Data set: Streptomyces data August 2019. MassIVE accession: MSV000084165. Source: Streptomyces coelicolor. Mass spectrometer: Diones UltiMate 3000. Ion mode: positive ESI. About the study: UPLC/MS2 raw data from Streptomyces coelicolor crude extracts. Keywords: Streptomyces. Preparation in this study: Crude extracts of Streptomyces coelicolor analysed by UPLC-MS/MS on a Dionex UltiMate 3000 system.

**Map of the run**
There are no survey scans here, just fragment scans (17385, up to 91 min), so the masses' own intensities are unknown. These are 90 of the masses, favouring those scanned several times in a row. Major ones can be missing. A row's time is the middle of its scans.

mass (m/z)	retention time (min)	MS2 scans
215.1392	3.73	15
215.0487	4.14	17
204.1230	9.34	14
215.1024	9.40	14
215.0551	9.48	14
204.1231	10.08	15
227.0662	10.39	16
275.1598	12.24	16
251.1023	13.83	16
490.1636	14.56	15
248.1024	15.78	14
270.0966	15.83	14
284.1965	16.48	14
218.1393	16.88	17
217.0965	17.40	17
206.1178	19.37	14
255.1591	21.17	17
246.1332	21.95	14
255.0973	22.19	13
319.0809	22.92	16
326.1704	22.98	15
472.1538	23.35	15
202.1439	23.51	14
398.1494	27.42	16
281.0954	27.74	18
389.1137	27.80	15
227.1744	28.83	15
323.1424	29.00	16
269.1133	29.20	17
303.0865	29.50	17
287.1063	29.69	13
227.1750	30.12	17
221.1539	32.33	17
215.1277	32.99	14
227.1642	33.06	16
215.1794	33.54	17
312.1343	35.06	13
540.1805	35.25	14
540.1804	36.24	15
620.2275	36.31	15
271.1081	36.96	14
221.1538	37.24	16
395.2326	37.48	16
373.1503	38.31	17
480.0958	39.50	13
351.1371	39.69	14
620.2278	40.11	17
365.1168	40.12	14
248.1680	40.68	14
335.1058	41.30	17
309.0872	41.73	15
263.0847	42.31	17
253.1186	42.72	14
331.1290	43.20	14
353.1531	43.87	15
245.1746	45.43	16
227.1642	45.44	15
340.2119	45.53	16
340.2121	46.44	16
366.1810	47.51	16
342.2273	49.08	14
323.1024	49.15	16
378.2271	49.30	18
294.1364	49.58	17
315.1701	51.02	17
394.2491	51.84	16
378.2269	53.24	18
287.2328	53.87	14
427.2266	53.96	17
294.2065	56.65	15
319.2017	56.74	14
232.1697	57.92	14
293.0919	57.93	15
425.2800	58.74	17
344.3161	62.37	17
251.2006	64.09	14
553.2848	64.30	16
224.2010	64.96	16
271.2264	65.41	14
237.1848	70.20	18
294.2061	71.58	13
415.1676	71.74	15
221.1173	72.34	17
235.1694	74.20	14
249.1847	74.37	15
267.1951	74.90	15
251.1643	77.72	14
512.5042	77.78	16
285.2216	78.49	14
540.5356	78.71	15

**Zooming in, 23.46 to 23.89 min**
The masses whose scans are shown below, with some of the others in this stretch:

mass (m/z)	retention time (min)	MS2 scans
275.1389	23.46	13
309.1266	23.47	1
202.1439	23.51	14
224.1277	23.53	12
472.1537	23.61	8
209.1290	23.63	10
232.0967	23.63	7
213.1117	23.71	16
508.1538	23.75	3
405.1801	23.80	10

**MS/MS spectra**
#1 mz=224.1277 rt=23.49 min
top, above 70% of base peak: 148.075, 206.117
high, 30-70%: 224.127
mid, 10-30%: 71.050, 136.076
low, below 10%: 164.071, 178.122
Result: The ion is C12H18NO3+. (p = 1.00).
Peaks:
224.127: C12H18NO3+ precursor
206.117: C12H16NO2+ (loss of H2O)
178.122: C11H16NO+ (loss of CH2O2)
164.071: C9H10NO2+ (loss of C3H8O)
148.075: C9H10NO+ (loss of C3H8O2)
136.076: C8H10NO+ (loss of C4H8O2)
71.050: C4H7O+

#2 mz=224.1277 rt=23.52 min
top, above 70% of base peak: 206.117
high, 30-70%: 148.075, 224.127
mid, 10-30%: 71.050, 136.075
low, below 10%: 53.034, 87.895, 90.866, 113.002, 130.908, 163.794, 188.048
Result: The ion is C12H18NO3+. (p = 1.00).
Peaks:
224.127: C12H18NO3+ precursor
206.117: C12H16NO2+ (loss of H2O)
148.075: C9H10NO+ (loss of C3H8O2)
136.075: C8H10NO+ (loss of C4H8O2)
71.050: C4H7O+

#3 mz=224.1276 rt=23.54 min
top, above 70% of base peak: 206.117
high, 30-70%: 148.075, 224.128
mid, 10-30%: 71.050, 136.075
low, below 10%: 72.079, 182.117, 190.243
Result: The ion is C12H18NO3+. (p = 1.00).
Peaks:
224.128: C12H18NO3+ precursor
206.117: C12H16NO2+ (loss of H2O)
182.117: C10H16NO2+ (loss of C2H2O)
148.075: C9H10NO+ (loss of C3H8O2)
136.075: C8H10NO+ (loss of C4H8O2)
71.050: C4H7O+

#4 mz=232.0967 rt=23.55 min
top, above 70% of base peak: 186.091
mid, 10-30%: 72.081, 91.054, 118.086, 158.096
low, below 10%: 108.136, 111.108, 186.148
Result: The ion is C13H14NO3+. (p = 0.99).
Peaks:
186.091: C12H12NO+ (loss of CH2O2)
158.096: C11H12N+ (loss of C2H2O3)
91.054: C7H7+

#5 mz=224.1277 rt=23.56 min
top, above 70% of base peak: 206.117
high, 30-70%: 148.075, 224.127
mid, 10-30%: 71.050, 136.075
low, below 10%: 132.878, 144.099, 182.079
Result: The ion is C12H18NO3+. (p = 1.00).
Peaks:
224.127: C12H18NO3+ precursor
206.117: C12H16NO2+ (loss of H2O)
148.075: C9H10NO+ (loss of C3H8O2)
136.075: C8H10NO+ (loss of C4H8O2)
71.050: C4H7O+

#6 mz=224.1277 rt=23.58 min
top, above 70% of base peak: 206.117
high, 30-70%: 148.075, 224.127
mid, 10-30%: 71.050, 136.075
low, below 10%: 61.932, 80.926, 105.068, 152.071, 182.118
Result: The ion is C12H18NO3+. (p = 1.00).
Peaks:
224.127: C12H18NO3+ precursor
206.117: C12H16NO2+ (loss of H2O)
182.118: C10H16NO2+ (loss of C2H2O)
152.071: C8H10NO2+ (loss of C4H8O)
148.075: C9H10NO+ (loss of C3H8O2)
136.075: C8H10NO+ (loss of C4H8O2)
105.068: C8H9+
71.050: C4H7O+

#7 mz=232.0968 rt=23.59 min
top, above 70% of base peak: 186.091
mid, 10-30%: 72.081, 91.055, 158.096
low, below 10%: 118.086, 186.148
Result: The ion is C13H14NO3+. (p = 0.99).
Peaks:
186.091: C12H12NO+ (loss of CH2O2)
158.096: C11H12N+ (loss of C2H2O3)
91.055: C7H7+

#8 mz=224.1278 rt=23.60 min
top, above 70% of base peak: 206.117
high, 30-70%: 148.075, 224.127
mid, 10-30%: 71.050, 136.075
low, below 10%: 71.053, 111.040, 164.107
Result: The ion is C12H18NO3+. (p = 1.00).
Peaks:
224.127: C12H18NO3+ precursor
206.117: C12H16NO2+ (loss of H2O)
164.107: C10H14NO+ (loss of C2H4O2)
148.075: C9H10NO+ (loss of C3H8O2)
136.075: C8H10NO+ (loss of C4H8O2)
71.050: C4H7O+

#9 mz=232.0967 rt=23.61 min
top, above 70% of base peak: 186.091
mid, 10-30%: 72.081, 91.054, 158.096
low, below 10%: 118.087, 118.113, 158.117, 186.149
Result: The ion is C13H14NO3+. (p = 0.99).
Peaks:
186.091: C12H12NO+ (loss of CH2O2)
158.096: C11H12N+ (loss of C2H2O3)
91.054: C7H7+

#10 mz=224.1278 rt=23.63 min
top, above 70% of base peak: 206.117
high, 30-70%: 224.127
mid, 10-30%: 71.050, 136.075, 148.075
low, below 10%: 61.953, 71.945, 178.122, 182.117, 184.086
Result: The ion is C12H18NO3+. (p = 1.00).
Peaks:
224.127: C12H18NO3+ precursor
206.117: C12H16NO2+ (loss of H2O)
182.117: C10H16NO2+ (loss of C2H2O)
178.122: C11H16NO+ (loss of CH2O2)
148.075: C9H10NO+ (loss of C3H8O2)
136.075: C8H10NO+ (loss of C4H8O2)
71.050: C4H7O+

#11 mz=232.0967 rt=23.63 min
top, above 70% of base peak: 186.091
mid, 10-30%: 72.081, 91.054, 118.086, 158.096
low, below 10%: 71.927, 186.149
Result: The ion is C13H14NO3+. (p = 0.99).
Peaks:
186.091: C12H12NO+ (loss of CH2O2)
158.096: C11H12N+ (loss of C2H2O3)
91.054: C7H7+

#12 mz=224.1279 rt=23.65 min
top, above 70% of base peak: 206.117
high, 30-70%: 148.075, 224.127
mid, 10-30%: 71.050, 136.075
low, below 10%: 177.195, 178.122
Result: The ion is C12H18NO3+. (p = 1.00).
Peaks:
224.127: C12H18NO3+ precursor
206.117: C12H16NO2+ (loss of H2O)
178.122: C11H16NO+ (loss of CH2O2)
148.075: C9H10NO+ (loss of C3H8O2)
136.075: C8H10NO+ (loss of C4H8O2)
71.050: C4H7O+

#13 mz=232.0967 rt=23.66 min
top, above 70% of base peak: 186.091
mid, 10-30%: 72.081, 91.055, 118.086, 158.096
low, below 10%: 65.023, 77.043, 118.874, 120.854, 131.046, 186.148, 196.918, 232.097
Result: The ion is C13H14NO3+. (p = 0.99).
Peaks:
232.097: C13H14NO3+ precursor
186.091: C12H12NO+ (loss of CH2O2)
158.096: C11H12N+ (loss of C2H2O3)
91.055: C7H7+

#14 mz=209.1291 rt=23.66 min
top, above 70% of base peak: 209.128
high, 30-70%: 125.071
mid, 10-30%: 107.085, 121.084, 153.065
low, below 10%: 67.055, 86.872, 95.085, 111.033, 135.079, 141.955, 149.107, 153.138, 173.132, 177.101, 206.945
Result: Tentative composition C11H17N2O2+. A better scan would help confirm this. (p = 0.84).
Peaks:
209.128: C11H17N2O2+ precursor
177.101: C10H13N2O+ (loss of CH4O)
153.138: C9H17N2+ (loss of C2O2)
153.065: C7H9N2O2+ (loss of C4H8)
149.107: C9H13N2+ (loss of C2H4O2)
135.079: C9H11O+ (loss of C2H6N2O)
125.071: C6H9N2O+ (loss of C5H8O)
107.085: C8H11+
95.085: C7H11+
67.055: C5H7+

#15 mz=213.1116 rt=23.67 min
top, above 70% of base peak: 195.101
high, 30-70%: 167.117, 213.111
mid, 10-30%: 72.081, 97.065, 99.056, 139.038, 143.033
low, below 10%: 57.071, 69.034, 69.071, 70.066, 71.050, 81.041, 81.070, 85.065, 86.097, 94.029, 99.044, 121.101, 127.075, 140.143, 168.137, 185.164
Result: Ion C11H17O4+, likely [M+H]+ of C11H16O4; structure open. (p = 0.92).
Peaks:
213.111: C11H17O4+ precursor
195.101: C11H15O3+ (loss of H2O)
143.033: C6H7O4+ (loss of C5H10)
139.038: C7H7O3+ (loss of C4H10O)
127.075: C7H11O2+ (loss of C4H6O2)
97.065: C6H9O+
85.065: C5H9O+
81.070: C6H9+
69.071: C5H9+
69.034: C4H5O+
57.071: C4H9+
Ranked candidates for C11H16O4 [M+H]+:
3-hydroxy-6-(hydroxymethyl)-2-pentylpyran-4-one, CCCCCc1oc(CO)cc(=O)c1O 0.05
4-(hydroxymethyl)-2-pentylfuran-3-carboxylic acid, CCCCCc1occ(CO)c1C(=O)O 0.05
3-hydroxy-2-(1-hydroxypentyl)-6-methylpyran-4-one, CCCCC(O)c1oc(C)cc(=O)c1O 0.04
other 0.86

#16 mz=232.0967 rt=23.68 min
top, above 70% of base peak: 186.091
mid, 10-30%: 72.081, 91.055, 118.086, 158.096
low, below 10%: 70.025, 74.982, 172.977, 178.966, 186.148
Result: The ion is C13H14NO3+. (p = 0.99).
Peaks:
186.091: C12H12NO+ (loss of CH2O2)
158.096: C11H12N+ (loss of C2H2O3)
91.055: C7H7+

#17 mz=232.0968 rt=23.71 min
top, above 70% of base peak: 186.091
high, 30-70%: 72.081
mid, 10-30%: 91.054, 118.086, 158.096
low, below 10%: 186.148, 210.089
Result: The ion is C13H14NO3+. (p = 0.99).
Peaks:
186.091: C12H12NO+ (loss of CH2O2)
158.096: C11H12N+ (loss of C2H2O3)
91.054: C7H7+

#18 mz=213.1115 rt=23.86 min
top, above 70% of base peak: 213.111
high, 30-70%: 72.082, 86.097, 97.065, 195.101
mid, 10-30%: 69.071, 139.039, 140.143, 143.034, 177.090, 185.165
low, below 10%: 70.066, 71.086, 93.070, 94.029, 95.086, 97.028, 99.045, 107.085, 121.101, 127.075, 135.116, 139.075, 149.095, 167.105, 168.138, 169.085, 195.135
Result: Mass differences fit H2O to 195.101, 2 H2O to 177.090, CH2O2 to 167.105. By mass alone: 107.085 C8H11+, 95.086 C7H11+, 93.070 C7H9+, 72.082 C4H10N+, 71.086 C5H11+, 70.066 C4H8N+, 69.071 C5H9+.

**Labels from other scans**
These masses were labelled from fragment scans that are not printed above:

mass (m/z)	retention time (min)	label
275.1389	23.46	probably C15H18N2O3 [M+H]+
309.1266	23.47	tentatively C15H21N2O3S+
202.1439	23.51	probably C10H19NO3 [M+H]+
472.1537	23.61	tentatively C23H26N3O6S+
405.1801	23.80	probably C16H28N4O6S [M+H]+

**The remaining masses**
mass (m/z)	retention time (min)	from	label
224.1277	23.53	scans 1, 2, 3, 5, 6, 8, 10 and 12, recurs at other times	C12H18NO3+ (perhaps background, or a peak's tail)
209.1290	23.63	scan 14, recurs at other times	tentatively C11H17N2O2+ (perhaps background, or a peak's tail)
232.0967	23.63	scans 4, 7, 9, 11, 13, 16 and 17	C13H14NO3+
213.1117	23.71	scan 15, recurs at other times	probably C11H16O4 [M+H]+ (perhaps background, or a peak's tail)
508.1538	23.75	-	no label